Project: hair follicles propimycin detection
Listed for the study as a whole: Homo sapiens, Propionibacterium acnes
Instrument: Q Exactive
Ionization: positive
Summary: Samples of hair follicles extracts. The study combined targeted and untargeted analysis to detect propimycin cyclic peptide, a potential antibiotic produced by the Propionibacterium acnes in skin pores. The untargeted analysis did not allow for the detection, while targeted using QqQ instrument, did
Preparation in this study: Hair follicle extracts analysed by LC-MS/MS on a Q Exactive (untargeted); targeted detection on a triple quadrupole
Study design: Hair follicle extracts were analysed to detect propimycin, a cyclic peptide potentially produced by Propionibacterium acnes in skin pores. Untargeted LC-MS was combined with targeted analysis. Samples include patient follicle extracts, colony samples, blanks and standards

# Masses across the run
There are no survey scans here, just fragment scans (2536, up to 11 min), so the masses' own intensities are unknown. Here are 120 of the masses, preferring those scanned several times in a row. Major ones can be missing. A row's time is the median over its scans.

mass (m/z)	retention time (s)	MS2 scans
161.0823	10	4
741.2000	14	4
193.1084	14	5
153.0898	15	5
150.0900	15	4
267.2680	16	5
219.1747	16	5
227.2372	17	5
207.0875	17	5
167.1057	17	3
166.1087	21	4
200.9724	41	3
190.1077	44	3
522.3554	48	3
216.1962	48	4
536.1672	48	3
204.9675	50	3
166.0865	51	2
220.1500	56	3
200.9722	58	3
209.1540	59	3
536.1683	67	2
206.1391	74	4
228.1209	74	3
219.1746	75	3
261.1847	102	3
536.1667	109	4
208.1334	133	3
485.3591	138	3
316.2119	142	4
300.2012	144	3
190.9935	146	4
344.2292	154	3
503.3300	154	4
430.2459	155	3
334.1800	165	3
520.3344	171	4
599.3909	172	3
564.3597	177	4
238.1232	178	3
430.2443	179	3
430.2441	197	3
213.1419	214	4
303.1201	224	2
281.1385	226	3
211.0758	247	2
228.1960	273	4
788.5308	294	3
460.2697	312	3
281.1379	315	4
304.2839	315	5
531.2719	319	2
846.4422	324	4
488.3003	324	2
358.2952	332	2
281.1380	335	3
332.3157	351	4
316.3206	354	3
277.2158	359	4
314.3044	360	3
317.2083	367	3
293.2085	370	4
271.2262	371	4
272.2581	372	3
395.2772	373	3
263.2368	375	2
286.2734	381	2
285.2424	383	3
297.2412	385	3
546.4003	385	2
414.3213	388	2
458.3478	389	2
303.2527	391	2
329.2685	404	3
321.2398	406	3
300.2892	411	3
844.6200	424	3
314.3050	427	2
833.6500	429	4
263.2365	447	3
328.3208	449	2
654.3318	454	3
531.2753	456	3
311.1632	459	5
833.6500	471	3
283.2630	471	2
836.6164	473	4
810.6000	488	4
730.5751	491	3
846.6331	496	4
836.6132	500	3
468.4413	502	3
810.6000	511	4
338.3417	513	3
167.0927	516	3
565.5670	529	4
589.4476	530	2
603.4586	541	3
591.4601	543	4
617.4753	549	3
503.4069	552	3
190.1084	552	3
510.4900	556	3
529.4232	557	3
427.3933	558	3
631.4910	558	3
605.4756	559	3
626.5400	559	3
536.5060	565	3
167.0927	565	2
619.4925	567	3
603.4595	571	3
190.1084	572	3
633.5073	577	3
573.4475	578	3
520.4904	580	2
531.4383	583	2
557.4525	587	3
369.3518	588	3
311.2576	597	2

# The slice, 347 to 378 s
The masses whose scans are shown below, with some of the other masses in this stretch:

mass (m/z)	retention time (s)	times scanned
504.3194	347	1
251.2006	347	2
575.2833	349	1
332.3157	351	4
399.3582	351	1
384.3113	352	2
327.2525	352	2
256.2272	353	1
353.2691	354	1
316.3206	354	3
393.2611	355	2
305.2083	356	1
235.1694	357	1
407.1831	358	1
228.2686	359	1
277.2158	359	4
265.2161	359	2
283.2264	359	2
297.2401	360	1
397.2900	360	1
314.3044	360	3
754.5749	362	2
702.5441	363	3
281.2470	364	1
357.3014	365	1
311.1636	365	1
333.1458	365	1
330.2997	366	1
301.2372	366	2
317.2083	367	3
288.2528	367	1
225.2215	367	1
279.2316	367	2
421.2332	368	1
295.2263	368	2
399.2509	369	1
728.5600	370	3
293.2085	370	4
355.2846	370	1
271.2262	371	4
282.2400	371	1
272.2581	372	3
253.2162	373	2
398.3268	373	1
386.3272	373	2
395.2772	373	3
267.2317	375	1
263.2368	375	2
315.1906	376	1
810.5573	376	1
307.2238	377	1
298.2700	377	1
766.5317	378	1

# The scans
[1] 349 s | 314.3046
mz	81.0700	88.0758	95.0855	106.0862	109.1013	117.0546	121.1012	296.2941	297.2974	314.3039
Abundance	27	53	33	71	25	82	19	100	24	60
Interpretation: C19H40NO2+; most likely C19H39NO2 as [M+H]+. No structure assigned.
Assigned peaks:
  81.0700 C6H9+
  88.0758 C4H10NO+
  95.0855 C7H11+
  106.0862 C4H12NO2+
  109.1013 C8H13+
  296.2941 C19H38NO+ loss of H2O
  314.3039 precursor

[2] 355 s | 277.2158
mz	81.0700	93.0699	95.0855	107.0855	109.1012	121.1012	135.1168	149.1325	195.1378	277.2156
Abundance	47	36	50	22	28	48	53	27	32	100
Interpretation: Ion formula probably C16H30NaO2+. This ion alone may not settle the call.
Assigned peaks:
  81.0700 C6H9+ loss of C10H21NaO2
  93.0699 C7H9+
  95.0855 C7H11+ loss of C9H19NaO2
  107.0855 C8H11+
  109.1012 C8H13+ loss of C8H17NaO2
  135.1168 C10H15+
  149.1325 C11H17+
  277.2156 precursor

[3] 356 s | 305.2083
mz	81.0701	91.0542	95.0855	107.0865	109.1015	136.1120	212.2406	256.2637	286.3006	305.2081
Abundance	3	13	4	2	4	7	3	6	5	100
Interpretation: Ion formula C17H30NaO3+; adduct and structure open. This ion alone may not settle the call.

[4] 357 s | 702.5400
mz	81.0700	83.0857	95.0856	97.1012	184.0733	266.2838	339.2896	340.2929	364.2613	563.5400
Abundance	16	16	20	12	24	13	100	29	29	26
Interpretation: Ion formula C39H77NO7P+; adduct and structure open. Class: Glycerophospholipids.
Assigned peaks:
  81.0700 C6H9+
  83.0857 C6H11+
  95.0856 C7H11+
  97.1012 C7H13+
  184.0733 C5H15NO4P+
  266.2838 C18H36N+
  339.2896 C21H39O3+
  563.5400 C37H71O3+ loss of C2H6NO4P

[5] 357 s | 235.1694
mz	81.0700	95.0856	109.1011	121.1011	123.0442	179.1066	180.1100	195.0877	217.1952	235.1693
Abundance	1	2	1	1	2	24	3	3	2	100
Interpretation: [M+H]+ of C15H22O2, probably 3,5-Ditert-butyl-4-hydroxybenzaldehyde, CC(C)(C)c1cc(C=O)cc(C(C)(C)C)c1O.
Structure candidates for C15H22O2 [M+H]+, most likely first:
  0.86 3,5-Ditert-butyl-4-hydroxybenzaldehyde, CC(C)(C)c1cc(C=O)cc(C(C)(C)C)c1O
  0.05 3,5-Di-tert-butylsalicylaldehyde, CC(C)(C)c1cc(C=O)c(O)c(C(C)(C)C)c1
  0.09 something else
Assigned peaks:
  81.0700 C6H9+ loss of C9H14O2
  95.0856 C7H11+ loss of C8H12O2
  109.1011 C8H13+ loss of C7H10O2
  123.0442 C7H7O2+ loss of C8H16
  179.1066 C11H15O2+ loss of C4H8
  235.1693 precursor

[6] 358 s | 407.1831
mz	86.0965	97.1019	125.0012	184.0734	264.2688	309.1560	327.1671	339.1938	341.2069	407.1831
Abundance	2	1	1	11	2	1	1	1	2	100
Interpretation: Fragments with one fitting formula: 97.1019 C7H13+, 86.0965 C5H12N+.

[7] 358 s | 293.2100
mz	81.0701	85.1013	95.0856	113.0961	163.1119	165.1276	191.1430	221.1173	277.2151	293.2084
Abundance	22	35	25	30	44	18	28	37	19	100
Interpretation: Tentative formulas, best first: C18H29O3+, score 0.61. Assuming C18H29O3+: peaks explained: 221.1173 C13H17O3+, 191.1430 C13H19O+, 165.1276 C11H17O+, 163.1119 C11H15O+, 113.0961 C7H13O+, 95.0856 C7H11+, 85.1013 C6H13+, 81.0701 C6H9+.

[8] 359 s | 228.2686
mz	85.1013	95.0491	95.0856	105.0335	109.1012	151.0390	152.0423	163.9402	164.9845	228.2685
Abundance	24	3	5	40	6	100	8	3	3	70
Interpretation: Ion formula C15H34N+; adduct and structure open. Some main peaks are unassigned, so the spectrum may be mixed.

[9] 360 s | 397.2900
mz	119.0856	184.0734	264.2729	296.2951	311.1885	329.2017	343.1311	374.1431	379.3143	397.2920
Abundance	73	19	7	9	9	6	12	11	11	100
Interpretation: Fragments with one fitting formula: 119.0856 C9H11+.

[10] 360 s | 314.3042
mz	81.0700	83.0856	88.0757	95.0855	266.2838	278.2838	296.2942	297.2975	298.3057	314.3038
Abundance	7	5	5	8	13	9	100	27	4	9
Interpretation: Ion formula probably C19H40NO2+. A better scan would help confirm this.
Assigned peaks:
  81.0700 C6H9+
  83.0856 C6H11+
  88.0757 C4H10NO+
  95.0855 C7H11+
  266.2838 C18H36N+ loss of CH4O2
  278.2838 C19H36N+ loss of 2 H2O
  296.2942 C19H38NO+ loss of H2O
  314.3038 precursor

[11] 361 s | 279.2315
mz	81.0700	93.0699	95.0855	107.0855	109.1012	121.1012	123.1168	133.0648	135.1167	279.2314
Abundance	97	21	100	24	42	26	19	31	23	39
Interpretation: Ion formula C18H31O2+; adduct and structure open. Class: Fatty Acyls.
Assigned peaks:
  81.0700 C6H9+ loss of C12H22O2
  93.0699 C7H9+ loss of C11H22O2
  95.0855 C7H11+ loss of C11H20O2
  107.0855 C8H11+ loss of C10H20O2
  109.1012 C8H13+ loss of C10H18O2
  133.0648 C9H9O+
  135.1167 C10H15+ loss of C8H16O2
  279.2314 precursor

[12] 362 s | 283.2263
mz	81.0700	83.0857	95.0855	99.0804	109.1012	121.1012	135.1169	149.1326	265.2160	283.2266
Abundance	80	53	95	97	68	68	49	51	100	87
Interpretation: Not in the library, but it fragments like FA 18:2;O offset by -14.0157 = -CH2. So [M+H]+ of C17H30O3. The link is tentative.
Assigned peaks:
  81.0700 C6H9+
  83.0857 C6H11+
  95.0855 C7H11+ loss of C10H20O3
  99.0804 C6H11O+ loss of C11H20O2
  109.1012 C8H13+ loss of C9H18O3
  135.1169 C10H15+ loss of C7H16O3
  149.1326 C11H17+ loss of C6H14O3
  265.2160 C17H29O2+ loss of H2O
  283.2266 precursor

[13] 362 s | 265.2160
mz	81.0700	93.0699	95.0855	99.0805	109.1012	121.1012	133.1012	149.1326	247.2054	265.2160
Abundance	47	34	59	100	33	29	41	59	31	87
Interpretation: Comes out with scan 12, and the two masses fit one molecule, C17H30O3, as [M+H]+ there and [M+H-H2O]+ here. The ion is then C17H29O2+.
Assigned peaks:
  81.0700 C6H9+ loss of C11H20O2
  93.0699 C7H9+ loss of C10H20O2
  95.0855 C7H11+ loss of C10H18O2
  99.0805 C6H11O+ loss of C11H18O
  109.1012 C8H13+ loss of C9H16O2
  133.1012 C10H13+ loss of C7H16O2
  149.1326 C11H17+ loss of C6H12O2
  247.2054 C17H27O+ loss of H2O
  265.2160 precursor

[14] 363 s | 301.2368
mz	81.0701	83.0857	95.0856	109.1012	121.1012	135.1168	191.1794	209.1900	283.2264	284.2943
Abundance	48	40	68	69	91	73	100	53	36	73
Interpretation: Tentatively the lipid MG 14:1 (C17H32O4, [M+H]+).
Assigned peaks:
  81.0701 C6H9+
  83.0857 C6H11+
  95.0856 C7H11+
  109.1012 C8H13+ loss of C9H20O4
  135.1168 C10H15+
  191.1794 C14H23+
  209.1900 C14H25O+ loss of C3H8O3
  283.2264 C17H31O3+ loss of H2O

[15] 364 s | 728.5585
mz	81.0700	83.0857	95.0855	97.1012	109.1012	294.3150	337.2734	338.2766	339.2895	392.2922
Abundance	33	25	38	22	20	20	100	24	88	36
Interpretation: C41H79NO7P+; most likely C41H78NO7P as [M+H]+. No structure assigned. Class: Glycerophospholipids.
Assigned peaks:
  81.0700 C6H9+
  83.0857 C6H11+
  95.0855 C7H11+
  97.1012 C7H13+
  109.1012 C8H13+
  294.3150 C20H40N+
  337.2734 C21H37O3+
  339.2895 C21H39O3+

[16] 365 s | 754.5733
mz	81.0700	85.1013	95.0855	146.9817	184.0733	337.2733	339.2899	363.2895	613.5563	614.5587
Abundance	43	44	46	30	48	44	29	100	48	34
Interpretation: Ion formula probably C43H81NO7P+. Class: Glycerophospholipids.
Assigned peaks:
  81.0700 C6H9+
  85.1013 C6H13+
  95.0855 C7H11+
  184.0733 C5H15NO4P+
  337.2733 C21H37O3+
  339.2899 C21H39O3+
  363.2895 C23H39O3+
  613.5563 C41H73O3+ loss of C2H8NO4P

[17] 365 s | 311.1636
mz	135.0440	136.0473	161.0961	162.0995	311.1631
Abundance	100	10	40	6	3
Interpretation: Avobenzone, COc1ccc(C(=O)CC(=O)c2ccc(C(C)(C)C)cc2)cc1 or a close isomer (C20H22O3, [M+H]+). Class: Linear 1,3-diarylpropanoids.
Structure candidates for C20H22O3 [M+H]+, most likely first:
  0.48 Avobenzone, COc1ccc(C(=O)CC(=O)c2ccc(C(C)(C)C)cc2)cc1
  0.52 something else
Assigned peaks:
  135.0440 C8H7O2+ loss of C12H16O
  161.0961 C11H13O+ loss of C9H10O2
  311.1631 precursor

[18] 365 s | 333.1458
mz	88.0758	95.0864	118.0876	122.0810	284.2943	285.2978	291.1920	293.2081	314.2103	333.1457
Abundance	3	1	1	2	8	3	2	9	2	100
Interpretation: Elutes with scan 17, and the two masses fit one molecule, C20H22O3, as [M+H]+ there and [M+Na]+ here. The ion is then C20H22NaO3+.

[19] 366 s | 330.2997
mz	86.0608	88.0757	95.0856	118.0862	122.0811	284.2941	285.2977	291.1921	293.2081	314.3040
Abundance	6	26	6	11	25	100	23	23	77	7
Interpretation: C19H40NO3+; most likely C19H39NO3 as [M+H]+. No structure assigned.
Assigned peaks:
  86.0608 C4H8NO+
  88.0757 C4H10NO+
  95.0856 C7H11+
  118.0862 C5H12NO2+
  122.0811 C4H12NO3+
  284.2941 C18H38NO+ loss of CH2O2

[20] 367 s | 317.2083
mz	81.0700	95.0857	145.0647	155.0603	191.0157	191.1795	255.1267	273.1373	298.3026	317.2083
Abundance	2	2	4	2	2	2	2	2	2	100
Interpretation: Ion formula C18H30NaO3+; adduct and structure open. This ion alone may not settle the call.

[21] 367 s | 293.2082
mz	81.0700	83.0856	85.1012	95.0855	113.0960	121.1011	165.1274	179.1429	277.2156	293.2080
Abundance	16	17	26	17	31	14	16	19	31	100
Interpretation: Ion formula probably C16H30NaO3+. This ion alone may not settle the call.
Assigned peaks:
  81.0700 C6H9+
  83.0856 C6H11+
  85.1012 C6H13+
  95.0855 C7H11+ loss of C9H19NaO3
  113.0960 C7H13O+ loss of C9H17NaO2
  165.1274 C11H17O+
  179.1429 C12H19O+
  293.2080 precursor

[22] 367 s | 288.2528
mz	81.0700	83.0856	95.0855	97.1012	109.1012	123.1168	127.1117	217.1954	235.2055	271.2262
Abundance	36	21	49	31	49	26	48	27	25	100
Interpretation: Ion formula C16H34NO3+; adduct and structure open.
Assigned peaks:
  81.0700 C6H9+
  83.0856 C6H11+
  95.0855 C7H11+
  97.1012 C7H13+ loss of C9H21NO3
  109.1012 C8H13+
  127.1117 C8H15O+ loss of C8H19NO2
  217.1954 C16H25+
  235.2055 C16H27O+ loss of 2 H2O + NH3
  271.2262 C16H31O3+ loss of NH3

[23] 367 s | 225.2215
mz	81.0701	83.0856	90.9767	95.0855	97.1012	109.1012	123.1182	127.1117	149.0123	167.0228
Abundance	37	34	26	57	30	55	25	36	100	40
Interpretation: C15H29O+; most likely C15H28O as [M+H]+. No structure assigned.
Assigned peaks:
  81.0701 C6H9+ loss of C9H20O
  83.0856 C6H11+ loss of C9H18O
  95.0855 C7H11+ loss of C8H18O
  97.1012 C7H13+ loss of C8H16O
  109.1012 C8H13+ loss of C7H16O
  127.1117 C8H15O+ loss of C7H14

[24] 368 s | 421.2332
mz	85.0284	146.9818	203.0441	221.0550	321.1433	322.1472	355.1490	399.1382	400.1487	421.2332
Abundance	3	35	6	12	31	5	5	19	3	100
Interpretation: [M+Na]+ of C18H39O7P; best candidate, uncertain: Tri(butoxyethyl)phosphate, CCCCOCCOP(=O)(OCCOCCCC)OCCOCCCC. Class: Organic phosphoric acids and derivatives.
Structure candidates for C18H39O7P [M+Na]+, most likely first:
  0.66 Tri(butoxyethyl)phosphate, CCCCOCCOP(=O)(OCCOCCCC)OCCOCCCC
  0.34 something else
Assigned peaks:
  85.0284 C4H5O2+
  146.9818 C2H5NaO4P+
  203.0441 C6H13NaO4P+
  221.0550 C6H15NaO5P+
  321.1433 C12H27NaO6P+ loss of C6H12O
  421.2332 precursor

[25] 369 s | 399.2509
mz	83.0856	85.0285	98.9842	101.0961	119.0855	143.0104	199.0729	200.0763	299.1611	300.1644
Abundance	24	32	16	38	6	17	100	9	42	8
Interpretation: Elutes with scan 24, and together they fit one molecule, C18H39O7P, as [M+Na]+ there and [M+H]+ here. Formula C18H39O7P, ion [M+H]+. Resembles Tri(butoxyethyl)phosphate (CCCCOCCOP(=O)(OCCOCCCC)OCCOCCCC) but not peak for peak; possibly an isomer. Compound class: Organic acids and derivatives / Organic phosphoric acids and derivatives.
Assigned peaks:
  83.0856 C6H11+
  98.9842 H4O4P+
  101.0961 C6H13O+
  143.0104 C2H8O5P+
  199.0729 C6H16O5P+
  299.1611 C12H28O6P+ loss of C6H12O

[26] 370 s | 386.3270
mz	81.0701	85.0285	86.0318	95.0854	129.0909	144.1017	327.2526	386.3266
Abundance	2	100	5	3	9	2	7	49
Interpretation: CAR 15:0, C22H43NO4, [M+H]+; acylcarnitine by its class-specific fragments.
Assigned peaks:
  85.0285 C4H5O2+
  129.0909 C7H13O2+
  327.2526 C19H35O4+ loss of C3H9N
  386.3266 precursor

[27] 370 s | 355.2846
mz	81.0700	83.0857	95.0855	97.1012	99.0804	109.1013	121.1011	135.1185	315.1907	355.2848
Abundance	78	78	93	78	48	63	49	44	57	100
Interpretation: C21H39O4+; most likely C21H38O4 as [M+H]+. No structure assigned.
Assigned peaks:
  81.0700 C6H9+
  83.0857 C6H11+
  95.0855 C7H11+
  97.1012 C7H13+
  99.0804 C6H11O+
  109.1013 C8H13+
  355.2848 precursor

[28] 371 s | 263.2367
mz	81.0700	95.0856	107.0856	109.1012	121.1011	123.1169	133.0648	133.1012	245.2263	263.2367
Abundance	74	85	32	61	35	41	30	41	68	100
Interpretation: Ion formula C18H31O+; adduct and structure open. Class: Fatty Acyls.
Assigned peaks:
  81.0700 C6H9+ loss of C12H22O
  95.0856 C7H11+ loss of C11H20O
  107.0856 C8H11+ loss of C10H20O
  109.1012 C8H13+ loss of C10H18O
  133.1012 C10H13+ loss of C8H18O
  245.2263 C18H29+ loss of H2O
  263.2367 precursor

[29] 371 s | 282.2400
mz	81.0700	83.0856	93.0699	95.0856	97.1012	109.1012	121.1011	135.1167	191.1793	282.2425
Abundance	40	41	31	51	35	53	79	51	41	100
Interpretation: Ion formula probably C17H32NO2+.
Assigned peaks:
  81.0700 C6H9+
  83.0856 C6H11+ loss of C11H21NO2
  93.0699 C7H9+ loss of C10H23NO2
  95.0856 C7H11+ loss of C10H21NO2
  97.1012 C7H13+ loss of C10H19NO2
  109.1012 C8H13+ loss of C9H19NO2
  135.1167 C10H15+ loss of C7H17NO2
  191.1793 C14H23+ loss of C3H9NO2
  282.2425 precursor

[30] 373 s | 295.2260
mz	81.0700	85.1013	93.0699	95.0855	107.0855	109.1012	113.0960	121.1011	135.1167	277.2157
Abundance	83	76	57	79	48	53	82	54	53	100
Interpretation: Ion formula C18H31O3+; adduct and structure open.
Assigned peaks:
  81.0700 C6H9+
  85.1013 C6H13+
  93.0699 C7H9+
  95.0855 C7H11+
  107.0855 C8H11+ loss of C10H20O3
  109.1012 C8H13+ loss of C10H18O3
  113.0960 C7H13O+ loss of C11H18O2
  135.1167 C10H15+ loss of C8H16O3
  277.2157 C18H29O2+ loss of H2O

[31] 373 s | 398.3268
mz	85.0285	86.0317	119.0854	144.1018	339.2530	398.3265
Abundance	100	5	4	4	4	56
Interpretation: C23H44NO4+; most likely C23H44NO4 as [M]+. No structure assigned. Class: Fatty Acyls.
Assigned peaks:
  85.0285 C4H5O2+
  339.2530 C20H35O4+ loss of C3H9N
  398.3265 precursor

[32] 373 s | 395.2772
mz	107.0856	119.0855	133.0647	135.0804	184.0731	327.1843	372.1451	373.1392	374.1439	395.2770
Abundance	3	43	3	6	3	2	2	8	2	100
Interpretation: Tentatively the lipid MG 18:1;O (C21H40O5, [M+Na]+). This ion alone may not settle the call.
Assigned peaks:
  107.0856 C8H11+
  119.0855 C9H11+
  133.0647 C9H9O+
  135.0804 C9H11O+
  395.2770 precursor

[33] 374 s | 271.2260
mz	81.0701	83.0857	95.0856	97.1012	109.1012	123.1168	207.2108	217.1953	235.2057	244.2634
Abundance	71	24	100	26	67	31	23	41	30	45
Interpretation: C16H31O3+; most likely C16H30O3 as [M+H]+. No structure assigned.
Assigned peaks:
  81.0701 C6H9+ loss of C10H22O3
  83.0857 C6H11+ loss of C10H20O3
  95.0856 C7H11+ loss of C9H20O3
  97.1012 C7H13+ loss of C9H18O3
  109.1012 C8H13+ loss of C8H18O3
  207.2108 C15H27+ loss of CH2O2 + H2O
  217.1953 C16H25+ loss of 3 H2O
  235.2057 C16H27O+ loss of 2 H2O

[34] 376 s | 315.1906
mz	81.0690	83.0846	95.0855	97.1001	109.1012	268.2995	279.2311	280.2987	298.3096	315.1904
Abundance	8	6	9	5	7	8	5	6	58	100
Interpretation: Comes out with scan 33, and the two masses fit one molecule, C16H30O3, as [M+H]+ there and [M+2Na-H]+ here. Without that clue: Fragments with one fitting formula: 109.1012 C8H13+, 95.0855 C7H11+, 83.0846 C6H11+.

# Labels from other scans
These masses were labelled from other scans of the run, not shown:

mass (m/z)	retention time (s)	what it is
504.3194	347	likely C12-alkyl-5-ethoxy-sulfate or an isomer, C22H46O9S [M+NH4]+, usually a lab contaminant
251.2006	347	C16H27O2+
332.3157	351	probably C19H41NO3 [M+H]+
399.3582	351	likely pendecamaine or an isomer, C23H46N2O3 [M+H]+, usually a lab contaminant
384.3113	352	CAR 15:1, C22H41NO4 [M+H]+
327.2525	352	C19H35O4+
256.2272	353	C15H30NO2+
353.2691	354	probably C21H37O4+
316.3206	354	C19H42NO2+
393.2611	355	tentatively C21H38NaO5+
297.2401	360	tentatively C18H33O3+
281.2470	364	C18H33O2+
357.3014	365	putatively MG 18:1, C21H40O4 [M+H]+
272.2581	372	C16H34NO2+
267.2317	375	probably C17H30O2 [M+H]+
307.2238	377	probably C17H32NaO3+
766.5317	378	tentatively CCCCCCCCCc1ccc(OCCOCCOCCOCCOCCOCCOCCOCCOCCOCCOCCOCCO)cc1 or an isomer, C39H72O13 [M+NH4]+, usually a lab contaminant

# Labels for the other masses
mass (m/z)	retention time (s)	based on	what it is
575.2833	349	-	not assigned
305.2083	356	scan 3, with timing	probably [M+Na]+ of the molecule that gives 283.2264 (C17H30O3)
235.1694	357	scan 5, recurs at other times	likely 3,5-Ditert-butyl-4-hydroxybenzaldehyde, C15H22O2 [M+H]+, usually a lab contaminant (perhaps background, or a peak's tail)
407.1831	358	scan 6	not assigned
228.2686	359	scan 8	probably C15H34N+ (the spectrum may be mixed)
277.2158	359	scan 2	tentatively C16H30NaO2+
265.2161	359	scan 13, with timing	probably [M+H-H2O]+ of the molecule that gives 283.2264 (C17H30O3)
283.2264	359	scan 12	probably C17H30O3 [M+H]+
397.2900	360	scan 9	not assigned
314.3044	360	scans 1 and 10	probably C19H39NO2 [M+H]+
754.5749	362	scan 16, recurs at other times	tentatively C43H81NO7P+ (perhaps background, or a peak's tail)
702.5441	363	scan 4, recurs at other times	C39H77NO7P+ (perhaps background, or a peak's tail)
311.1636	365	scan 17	Avobenzone or an isomer, C20H22O3 [M+H]+
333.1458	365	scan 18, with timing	probably [M+Na]+ of the molecule that gives 311.1636 (Avobenzone or an isomer)
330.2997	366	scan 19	probably C19H39NO3 [M+H]+
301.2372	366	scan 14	tentatively MG 14:1, C17H32O4 [M+H]+
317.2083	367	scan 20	probably C18H30NaO3+
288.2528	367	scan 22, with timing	probably [M+NH4]+ of the molecule that gives 271.2262 (C16H30O3)
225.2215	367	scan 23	probably C15H28O [M+H]+
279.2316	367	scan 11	C18H31O2+
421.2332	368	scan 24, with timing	probably [M+Na]+ of the molecule that gives 399.2509 (tentatively Tri(butoxyethyl)phosphate or an isomer), usually a lab contaminant
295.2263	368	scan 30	C18H31O3+
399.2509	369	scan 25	tentatively Tri(butoxyethyl)phosphate or an isomer, C18H39O7P [M+H]+, usually a lab contaminant
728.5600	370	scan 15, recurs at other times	probably C41H78NO7P [M+H]+ (perhaps background, or a peak's tail)
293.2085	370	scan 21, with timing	probably [M+Na]+ of the molecule that gives 271.2262 (C16H30O3)
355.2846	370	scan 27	probably C21H38O4 [M+H]+
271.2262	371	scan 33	probably C16H30O3 [M+H]+
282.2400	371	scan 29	tentatively C17H32NO2+
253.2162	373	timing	probably [M+H-H2O]+ of the molecule that gives 271.2262 (C16H30O3)
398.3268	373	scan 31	probably C23H44NO4 [M]+
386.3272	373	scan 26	CAR 15:0, C22H43NO4 [M+H]+
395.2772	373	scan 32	tentatively MG 18:1;O, C21H40O5 [M+Na]+
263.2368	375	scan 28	C18H31O+
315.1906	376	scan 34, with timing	probably [M+2Na-H]+ of the molecule that gives 271.2262 (C16H30O3)
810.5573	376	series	probably a PEG-type polymer or detergent, one of a series with steps of C2H4O
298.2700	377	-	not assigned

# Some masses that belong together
- At 359 s, 3 masses probably come from one molecule, C17H30O3: 283.2264 [M+H]+, 305.2083 [M+Na]+ and 265.2161 [M+H-H2O]+.
- At 365 s, 2 masses probably come from one molecule, Avobenzone or an isomer (C20H22O3): 311.1636 [M+H]+ and 333.1458 [M+Na]+.
- At 369 s, 2 masses probably come from one molecule, tentatively Tri(butoxyethyl)phosphate or an isomer (C18H39O7P), usually a lab contaminant: 399.2509 [M+H]+ and 421.2332 [M+Na]+.
- At 371 s, 5 masses probably come from one molecule, C16H30O3: 271.2262 [M+H]+, 293.2085 [M+Na]+, 288.2528 [M+NH4]+, 253.2162 [M+H-H2O]+ and 315.1906 [M+2Na-H]+.